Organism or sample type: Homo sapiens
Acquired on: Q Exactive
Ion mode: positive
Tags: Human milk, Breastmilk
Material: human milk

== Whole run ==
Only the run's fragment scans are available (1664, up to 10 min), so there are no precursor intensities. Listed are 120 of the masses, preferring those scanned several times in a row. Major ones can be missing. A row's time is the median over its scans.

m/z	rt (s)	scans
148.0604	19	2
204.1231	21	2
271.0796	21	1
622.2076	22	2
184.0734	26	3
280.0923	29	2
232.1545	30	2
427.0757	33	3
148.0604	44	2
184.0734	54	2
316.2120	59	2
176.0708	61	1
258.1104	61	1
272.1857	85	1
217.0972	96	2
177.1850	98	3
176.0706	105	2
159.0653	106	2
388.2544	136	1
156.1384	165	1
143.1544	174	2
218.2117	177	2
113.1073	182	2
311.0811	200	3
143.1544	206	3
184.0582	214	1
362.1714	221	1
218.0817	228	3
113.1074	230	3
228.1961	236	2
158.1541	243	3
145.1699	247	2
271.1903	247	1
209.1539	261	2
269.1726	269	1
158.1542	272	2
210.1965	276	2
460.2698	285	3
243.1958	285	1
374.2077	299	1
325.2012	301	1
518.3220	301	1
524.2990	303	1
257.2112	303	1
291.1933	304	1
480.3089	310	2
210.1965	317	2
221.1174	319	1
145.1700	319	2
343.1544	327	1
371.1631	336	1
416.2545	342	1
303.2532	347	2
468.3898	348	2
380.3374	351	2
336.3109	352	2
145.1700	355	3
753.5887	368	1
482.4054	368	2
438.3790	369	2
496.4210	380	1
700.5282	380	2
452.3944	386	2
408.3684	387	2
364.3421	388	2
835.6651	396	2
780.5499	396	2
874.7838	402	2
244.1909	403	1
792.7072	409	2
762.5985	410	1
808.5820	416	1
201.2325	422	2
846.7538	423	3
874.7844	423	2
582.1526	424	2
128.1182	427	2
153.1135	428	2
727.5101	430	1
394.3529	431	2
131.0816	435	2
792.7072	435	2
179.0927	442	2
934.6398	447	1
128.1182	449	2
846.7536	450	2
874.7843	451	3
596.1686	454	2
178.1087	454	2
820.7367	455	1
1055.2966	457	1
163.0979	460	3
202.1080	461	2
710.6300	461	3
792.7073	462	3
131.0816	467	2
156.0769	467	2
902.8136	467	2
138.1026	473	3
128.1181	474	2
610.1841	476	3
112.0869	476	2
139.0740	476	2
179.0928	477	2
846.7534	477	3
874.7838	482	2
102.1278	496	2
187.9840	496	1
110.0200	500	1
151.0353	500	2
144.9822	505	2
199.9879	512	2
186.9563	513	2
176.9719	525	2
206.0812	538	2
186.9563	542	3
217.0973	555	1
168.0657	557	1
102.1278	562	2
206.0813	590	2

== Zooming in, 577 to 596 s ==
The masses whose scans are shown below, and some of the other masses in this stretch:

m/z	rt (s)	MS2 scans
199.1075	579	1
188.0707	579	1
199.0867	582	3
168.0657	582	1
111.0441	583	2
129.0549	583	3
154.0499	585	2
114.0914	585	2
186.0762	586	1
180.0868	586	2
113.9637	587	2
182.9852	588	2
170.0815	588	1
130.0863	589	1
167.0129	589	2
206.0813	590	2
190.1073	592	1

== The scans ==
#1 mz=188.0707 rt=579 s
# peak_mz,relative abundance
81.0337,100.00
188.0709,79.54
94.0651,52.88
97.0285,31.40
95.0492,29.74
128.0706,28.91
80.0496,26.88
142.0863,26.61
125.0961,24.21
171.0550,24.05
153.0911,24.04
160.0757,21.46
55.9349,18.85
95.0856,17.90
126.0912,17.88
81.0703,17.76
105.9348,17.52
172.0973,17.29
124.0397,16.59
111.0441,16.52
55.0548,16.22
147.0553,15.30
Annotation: The ion is C11H10NO2+.

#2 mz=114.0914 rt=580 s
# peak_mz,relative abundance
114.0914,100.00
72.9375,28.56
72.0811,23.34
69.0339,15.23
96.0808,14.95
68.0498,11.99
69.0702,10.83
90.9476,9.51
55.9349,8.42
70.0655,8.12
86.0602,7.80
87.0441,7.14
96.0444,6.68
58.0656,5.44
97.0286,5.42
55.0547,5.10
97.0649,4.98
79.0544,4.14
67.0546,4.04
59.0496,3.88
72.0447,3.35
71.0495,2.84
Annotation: Ion C6H12NO+, likely [M+H]+ of C6H11NO; structure open. (p = 0.79).
Fragment ions: 114.0914 C6H12NO+ precursor; 97.0649 C6H9O+ loss of NH3; 96.0808 C6H10N+ loss of H2O; 86.0602 C4H8NO+ loss of C2H4; 79.0544 C6H7+ loss of H2O + NH3; 72.0811 C4H10N+ loss of C2H2O; 72.0447 C3H6NO+ loss of C3H6; 71.0495 C4H7O+ loss of C2H5N; 70.0655 C4H8N+ loss of C2H4O; 69.0702 C5H9+ loss of CH3NO; 69.0339 C4H5O+ loss of C2H7N; 68.0498 C4H6N+ loss of C2H6O; 67.0546 C5H7+ loss of CH5NO; 59.0496 C3H7O+ loss of C3H5N; 58.0656 C3H8N+ loss of C3H4O; 55.0547 C4H7+ loss of C2H5NO
Chance of each structure for C6H11NO [M+H]+: 0.19 Caprolactam, OC1=NCCCCC1; 0.05 3-iminohexan-2-one, CCCC(=N)C(C)=O; 0.76 none of these

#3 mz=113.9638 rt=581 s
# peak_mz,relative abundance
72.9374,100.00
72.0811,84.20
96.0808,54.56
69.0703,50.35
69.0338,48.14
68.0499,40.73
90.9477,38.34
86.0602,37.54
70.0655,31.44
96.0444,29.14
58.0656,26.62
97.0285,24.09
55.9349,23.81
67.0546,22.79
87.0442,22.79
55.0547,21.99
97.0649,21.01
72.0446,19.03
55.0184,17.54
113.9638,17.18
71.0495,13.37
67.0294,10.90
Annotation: Probably not a sample metabolite as such: iron adduct ion, FeC2H4NO+. A better scan would help confirm this. (p = 0.95)

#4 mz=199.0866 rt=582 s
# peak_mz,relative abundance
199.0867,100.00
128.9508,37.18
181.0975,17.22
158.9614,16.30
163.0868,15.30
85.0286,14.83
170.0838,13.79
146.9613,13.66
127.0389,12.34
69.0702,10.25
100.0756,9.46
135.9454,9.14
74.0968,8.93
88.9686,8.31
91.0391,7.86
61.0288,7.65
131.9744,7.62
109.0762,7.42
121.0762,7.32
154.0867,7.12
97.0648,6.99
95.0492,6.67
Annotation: By mass alone: 121.0762 C7H9N2+, 97.0648 C6H9O+, 95.0492 C6H7O+, 74.0968 C4H12N+, 69.0702 C5H9+, 61.0288 C2H5O2+. Formula: undetermined. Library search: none.

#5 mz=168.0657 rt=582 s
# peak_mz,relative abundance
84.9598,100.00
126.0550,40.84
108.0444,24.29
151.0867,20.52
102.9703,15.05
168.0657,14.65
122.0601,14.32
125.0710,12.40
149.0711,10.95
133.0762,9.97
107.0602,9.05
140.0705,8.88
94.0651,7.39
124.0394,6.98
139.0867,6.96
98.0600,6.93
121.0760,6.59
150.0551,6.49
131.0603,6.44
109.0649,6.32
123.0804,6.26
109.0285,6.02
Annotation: Tentative composition C8H10NO3+. Much of the strong signal is not assigned to this ion.

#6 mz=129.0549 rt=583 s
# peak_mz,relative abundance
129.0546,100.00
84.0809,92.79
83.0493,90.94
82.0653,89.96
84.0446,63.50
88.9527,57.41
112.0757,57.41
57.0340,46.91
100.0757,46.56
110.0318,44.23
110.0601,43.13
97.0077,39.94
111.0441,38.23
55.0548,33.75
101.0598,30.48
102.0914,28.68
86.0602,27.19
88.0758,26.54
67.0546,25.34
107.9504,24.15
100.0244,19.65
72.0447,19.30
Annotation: Mass differences fit H2O to 111.0441, CO to 101.0598, CH2O2 to 83.0493, C2H2O3 to 55.0548. By mass alone: 111.0441 C6H7O2+, 101.0598 C5H9O2+, 84.0446 C4H6NO+, 83.0493 C5H7O+, 72.0447 C3H6NO+, 67.0546 C5H7+, 57.0340 C3H5O+. Possible markers: 84.0446 (glutamate or glutamine fragment). Formula: undetermined. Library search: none.

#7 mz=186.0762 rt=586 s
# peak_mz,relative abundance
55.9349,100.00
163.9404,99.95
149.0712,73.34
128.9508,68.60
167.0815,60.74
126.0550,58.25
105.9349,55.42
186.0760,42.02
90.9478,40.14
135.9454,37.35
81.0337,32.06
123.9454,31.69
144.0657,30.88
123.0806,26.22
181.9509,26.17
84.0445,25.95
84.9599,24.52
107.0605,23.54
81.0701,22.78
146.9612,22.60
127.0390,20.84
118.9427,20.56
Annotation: The ion is C8H12NO4+. This ion alone may not settle the call. Much of the strong signal is not assigned to this ion.

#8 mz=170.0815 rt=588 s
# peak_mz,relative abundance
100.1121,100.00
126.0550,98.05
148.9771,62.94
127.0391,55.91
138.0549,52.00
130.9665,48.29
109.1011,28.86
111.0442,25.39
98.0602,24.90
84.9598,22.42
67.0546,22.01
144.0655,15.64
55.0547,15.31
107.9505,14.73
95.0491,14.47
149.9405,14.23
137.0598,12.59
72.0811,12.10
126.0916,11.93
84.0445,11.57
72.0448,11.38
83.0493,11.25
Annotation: Tentative composition C8H12NO3+. This ion alone may not settle the call. (p = 0.70).
Fragment ions: 144.0655 C6H10NO3+ loss of C2H2; 138.0549 C7H8NO2+ loss of CH4O; 127.0391 C6H7O3+ loss of C2H5N; 126.0916 C7H12NO+ loss of CO2; 126.0550 C6H8NO2+ loss of C2H4O; 111.0442 C6H7O2+ loss of C2H5NO; 98.0602 C5H8NO+ loss of C3H4O2; 95.0491 C6H7O+ loss of C2H5NO2; 84.0445 C4H6NO+ loss of C4H6O2; 83.0493 C5H7O+ loss of C3H5NO2; 72.0811 C4H10N+ loss of C4H2O3; 72.0448 C3H6NO+ loss of C5H6O2; 67.0546 C5H7+ loss of C3H5NO3; 55.0547 C4H7+ loss of C4H5NO3

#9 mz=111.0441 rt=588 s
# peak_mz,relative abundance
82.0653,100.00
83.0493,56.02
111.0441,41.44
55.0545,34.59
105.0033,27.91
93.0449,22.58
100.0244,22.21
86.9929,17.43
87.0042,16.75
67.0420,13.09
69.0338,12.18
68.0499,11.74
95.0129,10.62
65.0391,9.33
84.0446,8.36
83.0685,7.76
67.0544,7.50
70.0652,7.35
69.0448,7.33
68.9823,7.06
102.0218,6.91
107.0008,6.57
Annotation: Ion C6H7O2+, likely [M+H]+ of C6H6O2; structure open.

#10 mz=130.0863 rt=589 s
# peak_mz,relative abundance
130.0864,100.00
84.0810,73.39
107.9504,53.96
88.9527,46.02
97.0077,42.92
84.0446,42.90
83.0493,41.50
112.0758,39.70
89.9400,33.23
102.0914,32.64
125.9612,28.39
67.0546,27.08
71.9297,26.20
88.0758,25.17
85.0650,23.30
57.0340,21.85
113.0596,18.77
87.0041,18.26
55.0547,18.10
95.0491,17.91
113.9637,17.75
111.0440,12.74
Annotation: Ion C6H12NO2+, likely [M+H]+ of C6H11NO2; structure open. (p = 0.79).
Fragment ions: 130.0864 C6H12NO2+ precursor; 113.0596 C6H9O2+ loss of NH3; 112.0758 C6H10NO+ loss of H2O; 102.0914 C5H12NO+ loss of CO; 95.0491 C6H7O+ loss of H2O + NH3; 88.0758 C4H10NO+ loss of C2H2O; 85.0650 C5H9O+ loss of CH3NO; 84.0810 C5H10N+ loss of CH2O2; 84.0446 C4H6NO+ loss of C2H6O; 83.0493 C5H7O+ loss of CH5NO; 67.0546 C5H7+ loss of CH5NO2; 57.0340 C3H5O+ loss of C3H7NO; 55.0547 C4H7+ loss of C2H5NO2

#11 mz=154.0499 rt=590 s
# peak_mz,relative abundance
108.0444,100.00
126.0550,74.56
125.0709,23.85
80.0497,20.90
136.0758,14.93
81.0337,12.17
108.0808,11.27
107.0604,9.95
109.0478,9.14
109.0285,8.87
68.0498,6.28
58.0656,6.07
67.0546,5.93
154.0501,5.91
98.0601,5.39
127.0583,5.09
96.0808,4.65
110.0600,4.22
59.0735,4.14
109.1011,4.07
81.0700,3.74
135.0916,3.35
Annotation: Ion C7H8NO3+, likely [M+H]+ of C7H7NO3; structure open. (p = 0.81).
Fragment ions: 154.0501 C7H8NO3+ precursor; 126.0550 C6H8NO2+ loss of CO; 110.0600 C6H8NO+ loss of CO2; 109.0285 C6H5O2+ loss of CH3NO; 108.0444 C6H6NO+ loss of CH2O2; 98.0601 C5H8NO+ loss of C2O2; 81.0337 C5H5O+ loss of C2H3NO2; 80.0497 C5H6N+ loss of C2H2O3; 68.0498 C4H6N+ loss of C3H2O3; 67.0546 C5H7+ loss of C2HNO3

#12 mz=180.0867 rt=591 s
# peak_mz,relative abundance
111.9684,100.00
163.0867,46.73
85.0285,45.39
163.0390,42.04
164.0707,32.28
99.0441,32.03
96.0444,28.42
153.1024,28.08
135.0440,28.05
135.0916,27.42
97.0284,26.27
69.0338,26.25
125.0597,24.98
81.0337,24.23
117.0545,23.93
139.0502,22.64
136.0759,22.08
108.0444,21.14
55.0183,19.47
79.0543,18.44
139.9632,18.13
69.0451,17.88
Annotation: Tentative composition C6H14NO5+. Much of the strong signal is not assigned to this ion.

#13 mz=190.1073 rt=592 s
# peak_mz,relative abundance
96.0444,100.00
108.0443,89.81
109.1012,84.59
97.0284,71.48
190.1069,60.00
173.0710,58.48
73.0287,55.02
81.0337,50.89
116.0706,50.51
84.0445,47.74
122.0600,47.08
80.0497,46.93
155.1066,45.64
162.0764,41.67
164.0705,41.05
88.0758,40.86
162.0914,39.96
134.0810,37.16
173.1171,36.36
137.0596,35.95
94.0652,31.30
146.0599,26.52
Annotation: Tentative composition C8H16NO4+. (p = 0.59).
Fragment ions: 190.1069 C8H16NO4+ precursor; 162.0764 C6H12NO4+ loss of C2H4; 137.0596 C8H9O2+ loss of 2 H2O + NH3; 134.0810 C5H12NO3+ loss of C3H4O; 122.0600 C7H8NO+; 116.0706 C5H10NO2+ loss of C3H6O2; 108.0443 C6H6NO+; 97.0284 C5H5O2+; 96.0444 C5H6NO+; 94.0652 C6H8N+; 88.0758 C4H10NO+ loss of C4H6O3; 84.0445 C4H6NO+ loss of C4H10O3; 81.0337 C5H5O+; 80.0497 C5H6N+; 73.0287 C3H5O2+ loss of C5H11NO2

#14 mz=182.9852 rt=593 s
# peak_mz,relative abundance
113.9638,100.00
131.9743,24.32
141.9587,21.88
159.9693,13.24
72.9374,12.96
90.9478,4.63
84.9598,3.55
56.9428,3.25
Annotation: Likely inorganic or metal-containing ion. (p = 0.80)

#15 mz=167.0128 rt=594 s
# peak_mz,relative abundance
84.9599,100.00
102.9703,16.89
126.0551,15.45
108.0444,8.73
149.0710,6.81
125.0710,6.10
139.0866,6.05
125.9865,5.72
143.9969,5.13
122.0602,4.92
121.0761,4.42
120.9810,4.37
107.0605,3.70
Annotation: Probably not a sample metabolite as such: calcium adduct ion, CaC5H7N2O2+. (p = 0.65)

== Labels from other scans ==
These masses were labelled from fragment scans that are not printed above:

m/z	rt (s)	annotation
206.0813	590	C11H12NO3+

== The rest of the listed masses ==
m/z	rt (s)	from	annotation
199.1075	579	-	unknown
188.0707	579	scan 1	probably C11H10NO2+
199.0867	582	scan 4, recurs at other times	unknown (perhaps background, or a peak's tail)
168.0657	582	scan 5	tentatively C8H10NO3+ (the spectrum may be mixed)
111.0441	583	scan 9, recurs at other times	probably C6H6O2 [M+H]+ (perhaps background, or a peak's tail)
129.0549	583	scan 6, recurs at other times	unknown (perhaps background, or a peak's tail)
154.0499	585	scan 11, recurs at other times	probably C7H7NO3 [M+H]+ (perhaps background, or a peak's tail)
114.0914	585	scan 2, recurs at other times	probably C6H11NO [M+H]+ (perhaps background, or a peak's tail)
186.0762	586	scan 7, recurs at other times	probably C8H12NO4+ (the spectrum may be mixed) (perhaps background, or a peak's tail)
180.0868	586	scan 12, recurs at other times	tentatively C6H14NO5+ (the spectrum may be mixed) (perhaps background, or a peak's tail)
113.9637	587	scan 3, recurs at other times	probably an iron adduct ion (perhaps background, or a peak's tail)
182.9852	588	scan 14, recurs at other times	probably an inorganic or metal-containing ion (perhaps background, or a peak's tail)
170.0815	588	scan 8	tentatively C8H12NO3+
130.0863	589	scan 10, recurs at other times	probably C6H11NO2 [M+H]+ (perhaps background, or a peak's tail)
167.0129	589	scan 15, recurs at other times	probably a calcium adduct ion (perhaps background, or a peak's tail)
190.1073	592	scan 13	tentatively C8H16NO4+